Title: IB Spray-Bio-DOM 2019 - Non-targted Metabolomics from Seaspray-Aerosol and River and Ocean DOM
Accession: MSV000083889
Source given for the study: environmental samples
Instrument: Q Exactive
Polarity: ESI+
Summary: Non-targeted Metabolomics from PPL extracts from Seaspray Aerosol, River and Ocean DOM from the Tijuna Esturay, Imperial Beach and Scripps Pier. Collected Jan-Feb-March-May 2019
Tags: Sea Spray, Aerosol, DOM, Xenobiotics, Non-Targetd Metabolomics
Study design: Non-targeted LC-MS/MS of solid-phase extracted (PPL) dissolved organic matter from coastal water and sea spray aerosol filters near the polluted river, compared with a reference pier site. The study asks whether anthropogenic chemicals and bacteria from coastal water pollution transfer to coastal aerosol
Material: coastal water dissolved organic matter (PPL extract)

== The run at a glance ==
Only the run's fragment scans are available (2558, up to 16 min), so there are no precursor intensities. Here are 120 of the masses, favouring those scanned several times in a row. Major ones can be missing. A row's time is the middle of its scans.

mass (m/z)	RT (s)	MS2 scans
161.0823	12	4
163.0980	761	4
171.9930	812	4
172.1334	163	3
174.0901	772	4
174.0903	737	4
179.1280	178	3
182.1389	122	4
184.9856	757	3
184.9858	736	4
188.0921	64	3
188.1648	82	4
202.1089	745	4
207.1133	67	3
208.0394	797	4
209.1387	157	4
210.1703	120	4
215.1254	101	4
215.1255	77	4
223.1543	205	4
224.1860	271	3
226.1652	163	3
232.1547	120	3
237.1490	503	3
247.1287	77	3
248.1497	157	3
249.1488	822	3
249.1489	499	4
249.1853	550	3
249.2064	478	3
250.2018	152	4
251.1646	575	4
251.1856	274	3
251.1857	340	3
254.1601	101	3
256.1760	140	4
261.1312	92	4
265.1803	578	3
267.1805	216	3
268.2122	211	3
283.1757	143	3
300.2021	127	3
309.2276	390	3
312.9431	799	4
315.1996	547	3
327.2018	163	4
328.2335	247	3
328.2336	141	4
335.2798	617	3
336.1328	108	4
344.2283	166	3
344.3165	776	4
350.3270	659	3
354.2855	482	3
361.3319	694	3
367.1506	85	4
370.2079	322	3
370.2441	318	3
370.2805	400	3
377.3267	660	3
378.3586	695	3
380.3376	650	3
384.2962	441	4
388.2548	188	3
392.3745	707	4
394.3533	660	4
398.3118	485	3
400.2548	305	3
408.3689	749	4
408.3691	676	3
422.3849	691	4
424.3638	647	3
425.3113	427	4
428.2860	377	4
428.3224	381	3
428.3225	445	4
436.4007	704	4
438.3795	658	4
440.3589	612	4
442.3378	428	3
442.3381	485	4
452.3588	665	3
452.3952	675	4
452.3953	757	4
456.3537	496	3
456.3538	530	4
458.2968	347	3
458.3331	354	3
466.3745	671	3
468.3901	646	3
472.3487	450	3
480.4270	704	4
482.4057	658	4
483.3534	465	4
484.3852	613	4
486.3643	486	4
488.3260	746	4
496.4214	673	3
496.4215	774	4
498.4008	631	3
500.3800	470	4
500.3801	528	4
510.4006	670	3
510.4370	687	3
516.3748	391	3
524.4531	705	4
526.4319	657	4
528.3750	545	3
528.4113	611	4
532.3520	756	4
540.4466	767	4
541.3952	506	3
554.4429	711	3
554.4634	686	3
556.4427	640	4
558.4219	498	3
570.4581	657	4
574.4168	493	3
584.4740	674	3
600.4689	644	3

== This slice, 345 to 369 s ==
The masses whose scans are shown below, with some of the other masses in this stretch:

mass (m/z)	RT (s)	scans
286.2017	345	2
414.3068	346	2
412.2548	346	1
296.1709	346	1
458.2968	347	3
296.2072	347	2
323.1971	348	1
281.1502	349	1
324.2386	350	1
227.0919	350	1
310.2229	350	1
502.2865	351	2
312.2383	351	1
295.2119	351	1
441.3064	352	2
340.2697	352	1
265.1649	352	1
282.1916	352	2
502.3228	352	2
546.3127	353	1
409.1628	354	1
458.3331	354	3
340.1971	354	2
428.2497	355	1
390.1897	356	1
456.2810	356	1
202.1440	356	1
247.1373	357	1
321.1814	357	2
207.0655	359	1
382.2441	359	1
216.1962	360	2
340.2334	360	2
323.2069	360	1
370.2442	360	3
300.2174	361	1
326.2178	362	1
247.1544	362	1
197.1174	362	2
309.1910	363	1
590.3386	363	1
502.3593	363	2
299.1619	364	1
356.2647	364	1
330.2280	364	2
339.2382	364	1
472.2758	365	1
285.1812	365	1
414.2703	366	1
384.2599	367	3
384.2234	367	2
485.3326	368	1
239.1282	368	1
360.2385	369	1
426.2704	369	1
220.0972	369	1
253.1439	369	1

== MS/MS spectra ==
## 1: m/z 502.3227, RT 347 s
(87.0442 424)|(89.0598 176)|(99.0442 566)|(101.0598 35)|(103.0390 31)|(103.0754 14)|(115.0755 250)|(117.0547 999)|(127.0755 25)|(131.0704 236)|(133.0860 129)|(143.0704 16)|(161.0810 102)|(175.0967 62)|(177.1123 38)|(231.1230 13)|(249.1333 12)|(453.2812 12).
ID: Likely formula C22H44O11 ([M+NH4]+, ion C22H48NO11+). This scan alone may not settle the call.
Annotated peaks: 175.0967: C8H15O4+; 161.0810: C7H13O4+; 131.0704: C6H11O3+; 117.0547: C5H9O3+; 115.0755: C6H11O2+; 99.0442: C5H7O2+; 89.0598: C4H9O2+; 87.0442: C4H7O2+
Structure candidates for C22H44O11 [M+NH4]+, most likely first: COC(=O)COCCOCCOCCOCCOCCOCCOCCOCCOC(C)C (21%); CCOCCOCCOCCOCCOCCOCCOCCOCCOCCC(=O)OC (16%); CCOC(=O)CCOCCOCCOCCOCCOCCOCCOCCOCCOC (8%); none of these (55%)

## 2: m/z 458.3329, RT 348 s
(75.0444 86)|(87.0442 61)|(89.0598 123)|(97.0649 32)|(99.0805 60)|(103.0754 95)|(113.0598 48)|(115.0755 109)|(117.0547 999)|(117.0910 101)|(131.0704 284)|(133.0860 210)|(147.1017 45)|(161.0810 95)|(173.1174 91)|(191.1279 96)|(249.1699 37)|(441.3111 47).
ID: Likely formula C21H44O9 ([M+NH4]+, ion C21H48NO9+).
Annotated peaks: 191.1279: C9H19O4+; 173.1174: C9H17O3+; 161.0810: C7H13O4+; 147.1017: C7H15O3+; 131.0704: C6H11O3+; 117.0910: C6H13O2+; 117.0547: C5H9O3+; 115.0755: C6H11O2+; 113.0598: C6H9O2+; 103.0754: C5H11O2+; 99.0805: C6H11O+; 89.0598: C4H9O2+; 87.0442: C4H7O2+; 75.0444: C3H7O2+

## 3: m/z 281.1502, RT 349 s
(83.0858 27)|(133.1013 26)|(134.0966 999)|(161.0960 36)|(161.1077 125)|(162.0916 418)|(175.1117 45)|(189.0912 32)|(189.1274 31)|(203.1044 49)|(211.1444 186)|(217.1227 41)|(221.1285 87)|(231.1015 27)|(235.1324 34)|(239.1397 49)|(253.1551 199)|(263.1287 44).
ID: Formula candidates: C14H21N2O4+, score 0.55. Top candidate: [M+H]+ of C14H20N2O4. Assuming C14H21N2O4+: fragments: 253.1551 C13H21N2O3+, 239.1397 C12H19N2O3+, 221.1285 C12H17N2O2+, 211.1444 C11H19N2O2+, 175.1117 C12H15O+, 162.0916 C10H12NO+, 161.1077 C10H13N2+, 134.0966 C9H12N+. Neutral losses: CO to 253.1551.

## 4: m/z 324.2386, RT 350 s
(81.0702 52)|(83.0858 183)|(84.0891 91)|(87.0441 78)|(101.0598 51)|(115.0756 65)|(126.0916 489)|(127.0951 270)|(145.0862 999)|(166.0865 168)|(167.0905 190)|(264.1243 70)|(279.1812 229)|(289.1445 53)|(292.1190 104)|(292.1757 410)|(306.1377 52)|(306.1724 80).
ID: Ion formula probably C15H34NO6+.
Annotated peaks: 279.1812: C13H27O6+ (C2H7N lost); 166.0865: C9H12NO2+; 145.0862: C7H13O3+; 115.0756: C6H11O2+; 101.0598: C5H9O2+; 87.0441: C4H7O2+; 83.0858: C6H11+; 81.0702: C6H9+

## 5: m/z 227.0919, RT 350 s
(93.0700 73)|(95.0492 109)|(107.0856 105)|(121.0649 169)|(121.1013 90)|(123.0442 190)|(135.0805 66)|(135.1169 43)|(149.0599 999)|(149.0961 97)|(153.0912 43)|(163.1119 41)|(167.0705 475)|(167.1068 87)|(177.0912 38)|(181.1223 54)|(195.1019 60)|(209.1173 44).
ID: Likely formula C11H14O5 ([M+H]+, ion C11H15O5+).
Annotated peaks: 167.0705: C9H11O3+ (C2H4O2 lost); 153.0912: C9H13O2+ (C2H2O3 lost); 149.0961: C10H13O+ (CH2O4 lost); 149.0599: C9H9O2+ (C2H6O3 lost); 135.0805: C9H11O+ (C2H4O4 lost); 123.0442: C7H7O2+ (C4H8O3 lost); 121.1013: C9H13+ (C2H2O5 lost); 121.0649: C8H9O+ (C3H6O4 lost); 107.0856: C8H11+ (C3H4O5 lost); 95.0492: C6H7O+ (C5H8O4 lost); 93.0700: C7H9+ (C4H6O5 lost)

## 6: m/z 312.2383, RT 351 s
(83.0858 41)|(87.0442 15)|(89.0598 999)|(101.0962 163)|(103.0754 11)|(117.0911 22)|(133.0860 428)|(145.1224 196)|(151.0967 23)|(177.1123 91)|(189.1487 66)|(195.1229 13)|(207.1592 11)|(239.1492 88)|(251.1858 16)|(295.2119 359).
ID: [M+NH4]+ of C14H30O6, probably 2-[2-[2-[2-(2-butoxyethoxy)ethoxy]ethoxy]ethoxy]ethanol, CCCCOCCOCCOCCOCCOCCO.
Annotated peaks: 295.2119: C14H31O6+ (NH3 lost); 239.1492: C10H23O6+ (*OCCOCCOCCOCCOCCO); 145.1224: C8H17O2+ (*CCOCCOCCCC); 101.0962: C6H13O+ (*CCOCCCC); 89.0598: C4H9O2+ (*CCOCCO); 83.0858: C6H11+
Structure candidates for C14H30O6 [M+NH4]+, most likely first: 2-[2-[2-[2-(2-butoxyethoxy)ethoxy]ethoxy]ethoxy]ethanol, CCCCOCCOCCOCCOCCOCCO (73%); none of these (27%)

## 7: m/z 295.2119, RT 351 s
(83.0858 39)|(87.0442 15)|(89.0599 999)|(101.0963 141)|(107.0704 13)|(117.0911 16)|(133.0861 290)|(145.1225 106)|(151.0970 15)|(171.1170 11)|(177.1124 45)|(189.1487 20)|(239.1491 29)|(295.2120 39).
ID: Appears at about the same time as scan 6, and together they fit one molecule, C14H30O6, as [M+NH4]+ there and [M+H]+ here. So this ion is probably C14H31O6+.
Annotated peaks: 295.2120: C14H31O6+ precursor; 177.1124: C8H17O4+ (C6H14O2 lost); 145.1225: C8H17O2+ (C6H14O4 lost); 101.0963: C6H13O+ (C8H18O5 lost); 89.0599: C4H9O2+

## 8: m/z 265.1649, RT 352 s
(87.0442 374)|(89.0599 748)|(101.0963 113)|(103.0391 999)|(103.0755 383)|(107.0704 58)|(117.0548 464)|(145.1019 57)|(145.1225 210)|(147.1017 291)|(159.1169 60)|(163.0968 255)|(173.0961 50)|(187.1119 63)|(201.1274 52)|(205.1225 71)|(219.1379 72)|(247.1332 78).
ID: Likely formula C12H24O6 ([M+H]+, ion C12H25O6+).
Annotated peaks: 163.0968: C7H15O4+ (C5H10O2 lost); 147.1017: C7H15O3+ (C5H10O3 lost); 145.1225: C8H17O2+ (C4H8O4 lost); 145.1019: C11H13+; 117.0548: C5H9O3+ (C7H16O3 lost); 107.0704: C4H11O3+ (C8H14O3 lost); 103.0755: C5H11O2+ (C7H14O4 lost); 103.0391: C4H7O3+ (C8H18O3 lost); 101.0963: C6H13O+ (C6H12O5 lost); 89.0599: C4H9O2+ (C8H16O4 lost); 87.0442: C4H7O2+ (C8H18O4 lost)
Structure candidates for C12H24O6 [M+H]+, most likely first: 2-[2-[2-(2-butoxyethoxy)ethoxy]ethoxy]acetic acid, CCCCOCCOCCOCCOCC(=O)O (18%); none of these (82%)

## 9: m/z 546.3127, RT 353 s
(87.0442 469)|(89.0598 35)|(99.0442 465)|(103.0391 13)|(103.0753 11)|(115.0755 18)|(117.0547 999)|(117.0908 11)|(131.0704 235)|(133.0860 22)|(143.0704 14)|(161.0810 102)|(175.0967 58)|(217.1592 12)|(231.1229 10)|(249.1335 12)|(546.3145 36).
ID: Likely formula C23H44O13 ([M+NH4]+, ion C23H48NO13+).
Annotated peaks: 546.3145: C23H48NO13+ precursor; 175.0967: C8H15O4+; 161.0810: C7H13O4+; 131.0704: C6H11O3+; 117.0547: C5H9O3+; 99.0442: C5H7O2+; 87.0442: C4H7O2+
Structure candidates for C23H44O13 [M+NH4]+, most likely first: COC(=O)CCOCCOCCOCCOCCOCCOCCOCCOCCOCCC(=O)O (18%); COC(=O)CCOCCOCCOCCOCCOCCOCCOCCOCCOCC(=O)OC (6%); none of these (76%)

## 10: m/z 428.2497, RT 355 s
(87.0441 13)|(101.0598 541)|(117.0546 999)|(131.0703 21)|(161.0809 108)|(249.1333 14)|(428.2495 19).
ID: Likely formula C18H34O10 ([M+NH4]+, ion C18H38NO10+).
Annotated peaks: 428.2495: C18H38NO10+ precursor; 161.0809: C7H13O4+; 117.0546: C5H9O3+; 101.0598: C5H9O2+
Structure candidates for C18H34O10 [M+NH4]+, most likely first: COC(=O)COCCOCCOCCOCCOCCOCCOCC(C)=O (in silico) (7%); CCOC(=O)CCOCCOCCOCCOCCOCCOCC(=O)OC (6%); none of these (87%)

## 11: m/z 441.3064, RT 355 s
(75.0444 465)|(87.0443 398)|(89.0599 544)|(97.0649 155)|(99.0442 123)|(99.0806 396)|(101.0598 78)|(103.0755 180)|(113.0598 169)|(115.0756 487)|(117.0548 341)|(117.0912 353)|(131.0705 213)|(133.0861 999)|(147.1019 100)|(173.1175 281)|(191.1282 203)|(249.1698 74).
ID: Elutes with scan 2, and together they fit one molecule, C21H44O9, as [M+NH4]+ there and [M+H]+ here. That would make the ion C21H45O9+.
Annotated peaks: 249.1698: C12H25O5+ (C9H20O4 lost); 191.1282: C9H19O4+; 173.1175: C9H17O3+; 147.1019: C7H15O3+; 131.0705: C6H11O3+; 117.0912: C6H13O2+; 117.0548: C5H9O3+; 115.0756: C6H11O2+; 113.0598: C6H9O2+; 103.0755: C5H11O2+; 101.0598: C5H9O2+; 99.0806: C6H11O+; 99.0442: C5H7O2+; 97.0649: C6H9O+; 89.0599: C4H9O2+; 87.0443: C4H7O2+; 75.0444: C3H7O2+

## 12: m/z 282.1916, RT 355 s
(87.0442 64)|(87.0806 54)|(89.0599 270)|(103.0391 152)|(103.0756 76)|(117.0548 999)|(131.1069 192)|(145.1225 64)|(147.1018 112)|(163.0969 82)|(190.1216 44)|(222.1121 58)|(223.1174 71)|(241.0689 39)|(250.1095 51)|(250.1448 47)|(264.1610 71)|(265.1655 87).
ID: Appears at about the same time as scan 8, and the two masses fit one molecule, C12H24O6, as [M+H]+ there and [M+NH4]+ here. So this ion is probably C12H28NO6+.
Annotated peaks: 265.1655: C12H25O6+ (NH3 lost); 223.1174: C9H19O6+ (C3H9N lost); 163.0969: C7H15O4+ (C5H13NO2 lost); 147.1018: C7H15O3+ (C5H13NO3 lost); 145.1225: C8H17O2+ (C4H11NO4 lost); 131.1069: C7H15O2+ (C5H13NO4 lost); 117.0548: C5H9O3+; 103.0756: C5H11O2+ (C7H17NO4 lost); 103.0391: C4H7O3+; 89.0599: C4H9O2+ (C8H19NO4 lost); 87.0806: C5H11O+ (C7H17NO5 lost); 87.0442: C4H7O2+

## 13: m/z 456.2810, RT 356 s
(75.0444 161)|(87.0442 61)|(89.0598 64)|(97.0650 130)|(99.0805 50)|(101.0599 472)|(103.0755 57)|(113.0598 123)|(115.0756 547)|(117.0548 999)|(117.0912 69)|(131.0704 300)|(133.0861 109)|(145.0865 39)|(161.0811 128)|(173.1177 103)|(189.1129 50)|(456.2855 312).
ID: Likely formula C20H38O10 ([M+NH4]+, ion C20H42NO10+). Class: Carboxylic acids and derivatives.
Annotated peaks: 456.2855: C20H42NO10+ precursor; 189.1129: C9H17O4+; 173.1177: C9H17O3+; 161.0811: C7H13O4+; 131.0704: C6H11O3+; 117.0912: C6H13O2+; 117.0548: C5H9O3+; 115.0756: C6H11O2+; 113.0598: C6H9O2+; 103.0755: C5H11O2+; 101.0599: C5H9O2+; 99.0805: C6H11O+; 97.0650: C6H9O+; 89.0598: C4H9O2+; 87.0442: C4H7O2+; 75.0444: C3H7O2+

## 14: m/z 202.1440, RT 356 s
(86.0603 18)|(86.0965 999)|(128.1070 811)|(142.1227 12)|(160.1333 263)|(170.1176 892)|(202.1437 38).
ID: The ion is C10H20NO3+.
Annotated peaks: 202.1437: C10H20NO3+ precursor; 170.1176: C9H16NO2+ (CH4O lost); 160.1333: C8H18NO2+ (C2H2O lost); 128.1070: C7H14NO+ (C3H6O2 lost); 86.0965: C5H12N+ (C5H8O3 lost)

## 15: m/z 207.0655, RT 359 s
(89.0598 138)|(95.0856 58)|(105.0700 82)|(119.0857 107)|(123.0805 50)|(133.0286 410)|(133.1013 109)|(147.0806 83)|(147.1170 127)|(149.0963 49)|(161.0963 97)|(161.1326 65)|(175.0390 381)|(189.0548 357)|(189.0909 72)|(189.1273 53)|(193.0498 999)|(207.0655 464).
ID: The ion is C11H11O4+.
Annotated peaks: 207.0655: C11H11O4+ precursor; 193.0498: C10H9O4+ (CH2 lost); 189.0548: C11H9O3+ (H2O lost); 175.0390: C10H7O3+ (CH4O lost); 133.0286: C8H5O2+ (C3H6O2 lost); 123.0805: C8H11O+ (C3O3 lost); 119.0857: C9H11+ (C2O4 lost); 105.0700: C8H9+ (C3H2O4 lost)

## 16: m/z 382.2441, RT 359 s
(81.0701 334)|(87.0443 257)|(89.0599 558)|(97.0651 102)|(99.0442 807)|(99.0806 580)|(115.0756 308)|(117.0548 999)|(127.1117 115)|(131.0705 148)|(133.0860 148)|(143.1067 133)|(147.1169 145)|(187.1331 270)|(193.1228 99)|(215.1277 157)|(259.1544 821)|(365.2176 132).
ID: Likely formula C17H32O8 ([M+NH4]+, ion C17H36NO8+).
Annotated peaks: 365.2176: C17H33O8+ (NH3 lost); 193.1228: C12H17O2+; 187.1331: C10H19O3+ (C7H17NO5 lost); 147.1169: C11H15+; 143.1067: C8H15O2+; 131.0705: C6H11O3+; 127.1117: C8H15O+; 117.0548: C5H9O3+; 115.0756: C6H11O2+; 99.0806: C6H11O+; 99.0442: C5H7O2+; 97.0651: C6H9O+; 89.0599: C4H9O2+; 87.0443: C4H7O2+; 81.0701: C6H9+

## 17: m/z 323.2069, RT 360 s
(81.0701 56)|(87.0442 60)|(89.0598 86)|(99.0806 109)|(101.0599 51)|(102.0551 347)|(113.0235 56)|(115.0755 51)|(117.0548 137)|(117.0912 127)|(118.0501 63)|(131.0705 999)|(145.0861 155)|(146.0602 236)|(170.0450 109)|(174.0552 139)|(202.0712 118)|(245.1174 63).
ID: The ion is C15H31O7+. This ion alone may not settle the call.
Annotated peaks: 145.0861: C7H13O3+ (C8H18O4 lost); 131.0705: C6H11O3+ (C9H20O4 lost); 117.0912: C6H13O2+; 117.0548: C5H9O3+; 115.0755: C6H11O2+; 113.0235: C5H5O3+; 101.0599: C5H9O2+; 99.0806: C6H11O+; 89.0598: C4H9O2+; 87.0442: C4H7O2+; 81.0701: C6H9+

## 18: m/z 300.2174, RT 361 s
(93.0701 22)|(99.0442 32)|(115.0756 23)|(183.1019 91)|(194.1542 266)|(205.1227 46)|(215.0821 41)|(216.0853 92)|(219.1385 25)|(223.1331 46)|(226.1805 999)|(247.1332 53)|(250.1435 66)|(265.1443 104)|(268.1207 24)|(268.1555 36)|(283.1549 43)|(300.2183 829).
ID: Likely formula C16H29NO4 ([M+H]+, ion C16H30NO4+).
Annotated peaks: 300.2183: C16H30NO4+ precursor; 226.1805: C13H24NO2+ (C3H6O2 lost); 223.1331: C13H19O3+; 205.1227: C13H17O2+; 194.1542: C12H20NO+ (C4H10O3 lost); 183.1019: C10H15O3+ (C6H15NO lost)

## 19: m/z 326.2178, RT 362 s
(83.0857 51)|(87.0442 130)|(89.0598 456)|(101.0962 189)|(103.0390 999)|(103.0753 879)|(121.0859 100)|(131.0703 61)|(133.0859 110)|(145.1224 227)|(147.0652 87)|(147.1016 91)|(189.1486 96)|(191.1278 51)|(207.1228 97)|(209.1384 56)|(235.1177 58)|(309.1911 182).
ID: Likely formula C14H28O7 ([M+NH4]+, ion C14H32NO7+).
Annotated peaks: 309.1911: C14H29O7+ (NH3 lost); 209.1384: C9H21O5+ (C5H11NO2 lost); 207.1228: C9H19O5+ (C5H13NO2 lost); 191.1278: C9H19O4+ (C5H13NO3 lost); 189.1486: C10H21O3+ (C4H11NO4 lost); 147.1016: C7H15O3+ (C7H17NO4 lost); 147.0652: C6H11O4+; 145.1224: C8H17O2+ (C6H15NO5 lost); 131.0703: C6H11O3+; 121.0859: C5H13O3+; 103.0753: C5H11O2+; 103.0390: C4H7O3+; 101.0962: C6H13O+; 89.0598: C4H9O2+; 87.0442: C4H7O2+; 83.0857: C6H11+
Structure candidates for C14H28O7 [M+NH4]+, most likely first: 2-[2-[2-[2-(2-butoxyethoxy)ethoxy]ethoxy]ethoxy]acetic acid, CCCCOCCOCCOCCOCCOCC(=O)O (46%); none of these (54%)

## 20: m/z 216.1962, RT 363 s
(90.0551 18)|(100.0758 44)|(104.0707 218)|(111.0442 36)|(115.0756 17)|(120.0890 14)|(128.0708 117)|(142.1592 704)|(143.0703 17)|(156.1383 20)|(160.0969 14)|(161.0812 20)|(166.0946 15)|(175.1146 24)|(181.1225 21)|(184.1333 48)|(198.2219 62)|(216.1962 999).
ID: Likely formula C12H25NO2 ([M+H]+, ion C12H26NO2+).
Annotated peaks: 216.1962: C12H26NO2+ precursor; 142.1592: C9H20N+ (C3H6O2 lost); 104.0707: C4H10NO2+ (C8H16 lost); 100.0758: C5H10NO+ (C7H16O lost)

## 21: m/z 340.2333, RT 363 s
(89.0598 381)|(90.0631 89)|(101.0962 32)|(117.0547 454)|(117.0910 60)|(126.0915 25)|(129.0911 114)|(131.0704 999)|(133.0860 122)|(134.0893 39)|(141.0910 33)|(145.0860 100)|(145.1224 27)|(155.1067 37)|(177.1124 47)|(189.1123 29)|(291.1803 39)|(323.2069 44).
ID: Likely formula C15H30O7 ([M+NH4]+, ion C15H34NO7+).
Annotated peaks: 323.2069: C15H31O7+ (NH3 lost); 177.1124: C8H17O4+ (C7H17NO3 lost); 145.0860: C7H13O3+; 131.0704: C6H11O3+; 129.0911: C7H13O2+; 117.0910: C6H13O2+; 117.0547: C5H9O3+; 89.0598: C4H9O2+

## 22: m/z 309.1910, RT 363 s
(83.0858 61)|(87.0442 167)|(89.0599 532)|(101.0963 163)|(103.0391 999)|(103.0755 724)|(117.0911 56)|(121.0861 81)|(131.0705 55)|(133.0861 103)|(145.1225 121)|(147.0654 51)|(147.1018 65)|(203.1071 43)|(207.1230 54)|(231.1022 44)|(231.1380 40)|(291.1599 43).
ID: Elutes with scan 19, and together they fit one molecule, C14H28O7, as [M+NH4]+ there and [M+H]+ here. So this ion is probably C14H29O7+.
Annotated peaks: 207.1230: C9H19O5+ (C5H10O2 lost); 147.1018: C7H15O3+ (C7H14O4 lost); 147.0654: C6H11O4+ (C8H18O3 lost); 145.1225: C8H17O2+ (C6H12O5 lost); 131.0705: C6H11O3+ (C8H18O4 lost); 121.0861: C5H13O3+ (C9H16O4 lost); 117.0911: C6H13O2+ (C8H16O5 lost); 103.0755: C5H11O2+; 103.0391: C4H7O3+; 101.0963: C6H13O+; 89.0599: C4H9O2+; 87.0442: C4H7O2+; 83.0858: C6H11+

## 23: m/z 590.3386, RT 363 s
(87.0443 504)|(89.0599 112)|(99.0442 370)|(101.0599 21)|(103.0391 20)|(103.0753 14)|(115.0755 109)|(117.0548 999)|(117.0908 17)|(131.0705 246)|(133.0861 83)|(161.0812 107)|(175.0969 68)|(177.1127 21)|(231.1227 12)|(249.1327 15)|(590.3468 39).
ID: Likely formula C25H48O14 ([M+NH4]+, ion C25H52NO14+).
Annotated peaks: 175.0969: C8H15O4+; 161.0812: C7H13O4+; 131.0705: C6H11O3+; 117.0548: C5H9O3+; 115.0755: C6H11O2+; 99.0442: C5H7O2+; 89.0599: C4H9O2+; 87.0443: C4H7O2+
Structure candidates for C25H48O14 [M+NH4]+, most likely first: COC(=O)CCOCCOCCOCCOCCOCCOCCOCCOCCOCCOCCC(=O)O (26%); CC(=O)OCCOCCOCCOCCOCCOCCOCCOCCOCCOCCOCCC(=O)O (5%); COC(=O)CCOCCOCCOCCOCCOCCOCCOCCOCCOCCOCC(=O)OC (3%); none of these (66%)

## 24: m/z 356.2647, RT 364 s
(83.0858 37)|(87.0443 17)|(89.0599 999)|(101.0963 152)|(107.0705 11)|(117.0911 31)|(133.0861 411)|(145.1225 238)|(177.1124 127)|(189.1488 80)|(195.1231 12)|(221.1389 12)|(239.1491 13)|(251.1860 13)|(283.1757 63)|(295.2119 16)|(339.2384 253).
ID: [M+NH4]+ of C16H34O7, probably CCCCOCCOCCOCCOCCOCCOCCO. Class: Organooxygen compounds.
Annotated peaks: 339.2384: C16H35O7+ (NH3 lost); 283.1757: C12H27O7+ (*OCCOCCOCCOCCOCCOCCO); 189.1488: C10H21O3+ (*CCOCCOCCOCCCC); 177.1124: C8H17O4+ (*CCOCCOCCOCCO); 145.1225: C8H17O2+ (*CCOCCOCCCC); 101.0963: C6H13O+ (*CCOCCCC); 89.0599: C4H9O2+ (*CCOCCO)
Structure candidates for C16H34O7 [M+NH4]+, most likely first: CCCCOCCOCCOCCOCCOCCOCCO (70%); CC(C)COCCOCCOCCOCCOCCOCCO (3%); none of these (27%)

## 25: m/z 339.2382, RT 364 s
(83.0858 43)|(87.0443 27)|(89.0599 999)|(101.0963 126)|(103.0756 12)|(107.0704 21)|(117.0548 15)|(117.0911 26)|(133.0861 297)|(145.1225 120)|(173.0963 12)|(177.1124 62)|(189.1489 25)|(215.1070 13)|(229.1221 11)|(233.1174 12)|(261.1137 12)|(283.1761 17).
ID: Elutes with scan 24, and the two masses fit one molecule, C16H34O7, as [M+NH4]+ there and [M+H]+ here. So this ion is probably C16H35O7+.
Annotated peaks: 177.1124: C8H17O4+ (C8H18O3 lost); 145.1225: C8H17O2+ (C8H18O5 lost); 101.0963: C6H13O+; 89.0599: C4H9O2+; 83.0858: C6H11+

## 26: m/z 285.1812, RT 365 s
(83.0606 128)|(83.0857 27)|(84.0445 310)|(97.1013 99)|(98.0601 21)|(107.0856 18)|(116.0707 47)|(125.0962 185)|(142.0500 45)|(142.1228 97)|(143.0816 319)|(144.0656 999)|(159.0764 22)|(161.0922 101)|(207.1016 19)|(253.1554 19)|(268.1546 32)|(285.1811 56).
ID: Likely formula C14H24N2O4 ([M+H]+, ion C14H25N2O4+).
Annotated peaks: 285.1811: C14H25N2O4+ precursor; 161.0922: C6H13N2O3+ (C8H12O lost); 144.0656: C6H10NO3+ (C8H15NO lost); 143.0816: C6H11N2O2+ (C8H14O2 lost); 142.1228: C8H16NO+ (C6H9NO3 lost); 142.0500: C6H8NO3+ (C8H17NO lost); 125.0962: C8H13O+ (C6H12N2O3 lost); 116.0707: C5H10NO2+ (C9H15NO2 lost); 97.1013: C7H13+ (C7H12N2O4 lost); 84.0445: C4H6NO+; 83.0606: C4H7N2+
Structure candidates, most likely first: CCCCCC=CC(=O)NC(CCC(N)=O)C(=O)OC as [M+H]+ (in silico) (15%); CCCCCC(O)CC(=O)NC(CCC(N)=O)C(=O)OC as [M+H-H2O]+ (in silico) (5%); none of these (80%)

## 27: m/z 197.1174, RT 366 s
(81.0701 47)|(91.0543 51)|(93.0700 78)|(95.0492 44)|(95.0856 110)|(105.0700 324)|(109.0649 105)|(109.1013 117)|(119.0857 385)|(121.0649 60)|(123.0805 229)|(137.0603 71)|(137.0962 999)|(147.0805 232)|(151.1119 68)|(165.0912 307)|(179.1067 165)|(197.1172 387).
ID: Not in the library, but it fragments like Methyl jasmonate (CCC=CCC1C(=O)CCC1CC(=O)OC) offset by -28.0313 = -C2H4. (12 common, 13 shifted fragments) Formula C11H16O3, [M+H]+. The scaffold is a hypothesis.
Annotated peaks: 197.1172: C11H17O3+ precursor; 179.1067: C11H15O2+ (H2O lost); 165.0912: C10H13O2+ (CH4O lost); 151.1119: C10H15O+ (CH2O2 lost); 147.0805: C10H11O+; 137.0962: C9H13O+ (C2H4O2 lost); 137.0603: C8H9O2+ (C3H8O lost); 123.0805: C8H11O+ (C3H6O2 lost); 121.0649: C8H9O+ (C3H8O2 lost); 119.0857: C9H11+ (C2H6O3 lost); 109.1013: C8H13+ (C3H4O3 lost); 109.0649: C7H9O+ (C4H8O2 lost); 105.0700: C8H9+ (C3H8O3 lost); 95.0856: C7H11+ (C4H6O3 lost); 95.0492: C6H7O+ (C5H10O2 lost); 93.0700: C7H9+ (C4H8O3 lost); 91.0543: C7H7+ (C4H10O3 lost); 81.0701: C6H9+ (C5H8O3 lost)

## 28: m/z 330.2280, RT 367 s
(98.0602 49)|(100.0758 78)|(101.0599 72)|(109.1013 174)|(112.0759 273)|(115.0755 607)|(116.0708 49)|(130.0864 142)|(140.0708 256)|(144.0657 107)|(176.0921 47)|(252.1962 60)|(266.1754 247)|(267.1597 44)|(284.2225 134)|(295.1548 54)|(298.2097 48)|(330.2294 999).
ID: The ion is C17H32NO5+.
Annotated peaks: 330.2294: C17H32NO5+ precursor; 284.2225: C16H30NO3+ (CH2O2 lost); 267.1597: C15H23O4+; 266.1754: C15H24NO3+; 252.1962: C15H26NO2+ (C2H6O3 lost); 176.0921: C7H14NO4+ (C10H18O lost); 144.0657: C6H10NO3+ (C11H22O2 lost); 140.0708: C7H10NO2+ (C10H22O3 lost); 130.0864: C6H12NO2+; 116.0708: C5H10NO2+; 115.0755: C6H11O2+; 112.0759: C6H10NO+; 109.1013: C8H13+; 101.0599: C5H9O2+; 100.0758: C5H10NO+; 98.0602: C5H8NO+

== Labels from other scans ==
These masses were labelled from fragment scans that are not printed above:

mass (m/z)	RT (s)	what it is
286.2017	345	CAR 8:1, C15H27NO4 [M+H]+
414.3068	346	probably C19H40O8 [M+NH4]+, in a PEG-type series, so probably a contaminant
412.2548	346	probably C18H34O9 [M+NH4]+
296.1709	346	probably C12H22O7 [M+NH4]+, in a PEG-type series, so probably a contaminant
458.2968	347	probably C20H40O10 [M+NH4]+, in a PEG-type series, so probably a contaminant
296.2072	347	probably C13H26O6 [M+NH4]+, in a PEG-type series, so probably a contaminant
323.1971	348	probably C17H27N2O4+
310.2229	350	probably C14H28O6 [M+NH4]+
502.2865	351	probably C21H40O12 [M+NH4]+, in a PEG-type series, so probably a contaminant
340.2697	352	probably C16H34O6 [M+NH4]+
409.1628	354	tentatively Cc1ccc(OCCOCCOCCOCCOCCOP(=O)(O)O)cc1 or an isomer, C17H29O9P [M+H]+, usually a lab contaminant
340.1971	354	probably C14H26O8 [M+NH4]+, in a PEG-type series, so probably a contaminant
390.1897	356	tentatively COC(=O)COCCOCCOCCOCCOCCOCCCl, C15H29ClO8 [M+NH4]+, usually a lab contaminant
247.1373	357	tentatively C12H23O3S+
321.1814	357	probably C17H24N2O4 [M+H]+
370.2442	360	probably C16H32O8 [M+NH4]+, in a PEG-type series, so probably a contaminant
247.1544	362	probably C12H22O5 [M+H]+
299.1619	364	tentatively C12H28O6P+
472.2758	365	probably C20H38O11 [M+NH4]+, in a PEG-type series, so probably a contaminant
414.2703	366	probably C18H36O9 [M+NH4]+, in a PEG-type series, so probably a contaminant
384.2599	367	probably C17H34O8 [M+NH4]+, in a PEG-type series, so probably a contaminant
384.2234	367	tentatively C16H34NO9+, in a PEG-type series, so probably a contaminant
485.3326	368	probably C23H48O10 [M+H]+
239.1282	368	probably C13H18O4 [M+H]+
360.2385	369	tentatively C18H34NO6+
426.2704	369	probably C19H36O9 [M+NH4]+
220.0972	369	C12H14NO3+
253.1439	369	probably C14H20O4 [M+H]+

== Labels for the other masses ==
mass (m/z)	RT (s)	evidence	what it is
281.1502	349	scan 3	no label
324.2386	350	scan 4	tentatively C15H34NO6+
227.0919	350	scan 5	probably C11H14O5 [M+H]+
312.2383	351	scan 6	likely 2-[2-[2-[2-(2-butoxyethoxy)ethoxy]ethoxy]ethoxy]ethanol, C14H30O6 [M+NH4]+, usually a lab contaminant
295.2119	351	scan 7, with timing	probably [M+H]+ of the molecule that gives 312.2383 (C14H30O6), usually a lab contaminant
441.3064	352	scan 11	probably C21H44O9 [M+H]+
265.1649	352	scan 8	probably C12H24O6 [M+H]+
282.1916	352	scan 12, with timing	probably [M+NH4]+ of the molecule that gives 265.1649 (C12H24O6)
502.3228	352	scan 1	probably C22H44O11 [M+NH4]+, in a PEG-type series, so probably a contaminant
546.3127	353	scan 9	probably C23H44O13 [M+NH4]+, in a PEG-type series, so probably a contaminant
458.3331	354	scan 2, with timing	probably [M+NH4]+ of the molecule that gives 441.3064 (C21H44O9)
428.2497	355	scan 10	probably C18H34O10 [M+NH4]+, in a PEG-type series, so probably a contaminant
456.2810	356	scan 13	probably C20H38O10 [M+NH4]+
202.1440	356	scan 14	C10H20NO3+
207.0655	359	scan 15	C11H11O4+
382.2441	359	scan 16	probably C17H32O8 [M+NH4]+
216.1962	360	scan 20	probably C12H25NO2 [M+H]+
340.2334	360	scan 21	probably C15H30O7 [M+NH4]+, in a PEG-type series, so probably a contaminant
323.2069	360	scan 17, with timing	probably [M+H]+ of the molecule that gives 340.2334 (C15H30O7), in a PEG-type series, so probably a contaminant
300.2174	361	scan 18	probably C16H29NO4 [M+H]+
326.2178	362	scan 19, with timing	probably [M+NH4]+ of the molecule that gives 309.1910 (C14H28O7)
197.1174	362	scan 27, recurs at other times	probably C11H16O3 [M+H]+ (perhaps background, or a peak's tail)
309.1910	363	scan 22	probably C14H28O7 [M+H]+
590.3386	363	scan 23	probably C25H48O14 [M+NH4]+, in a PEG-type series, so probably a contaminant
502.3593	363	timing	probably [M+NH4]+ of the molecule that gives 485.3326 (C23H48O10)
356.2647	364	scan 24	likely CCCCOCCOCCOCCOCCOCCOCCO, C16H34O7 [M+NH4]+, usually a lab contaminant
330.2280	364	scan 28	C17H32NO5+
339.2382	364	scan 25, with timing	probably [M+H]+ of the molecule that gives 356.2647 (likely CCCCOCCOCCOCCOCCOCCOCCO), usually a lab contaminant
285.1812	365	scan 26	probably C14H24N2O4 [M+H]+

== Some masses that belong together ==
- At 351 s, 2 masses probably come from one molecule, likely 2-[2-[2-[2-(2-butoxyethoxy)ethoxy]ethoxy]ethoxy]ethanol (C14H30O6), usually a lab contaminant: 312.2383 [M+NH4]+ and 295.2119 [M+H]+.
- At 352 s, 2 masses probably come from one molecule, C21H44O9: 441.3064 [M+H]+ and 458.3331 [M+NH4]+.
- At 352 s, 2 masses probably come from one molecule, C12H24O6: 265.1649 [M+H]+ and 282.1916 [M+NH4]+.
- At 360 s, 2 masses probably come from one molecule, C15H30O7, in a PEG-type series, so probably a contaminant: 340.2334 [M+NH4]+ and 323.2069 [M+H]+.
- At 363 s, 2 masses probably come from one molecule, C14H28O7: 309.1910 [M+H]+ and 326.2178 [M+NH4]+.
- At 364 s, 2 masses probably come from one molecule, likely CCCCOCCOCCOCCOCCOCCOCCO (C16H34O7), usually a lab contaminant: 356.2647 [M+NH4]+ and 339.2382 [M+H]+.
- At 368 s, 2 masses probably come from one molecule, C23H48O10: 485.3326 [M+H]+ and 502.3593 [M+NH4]+.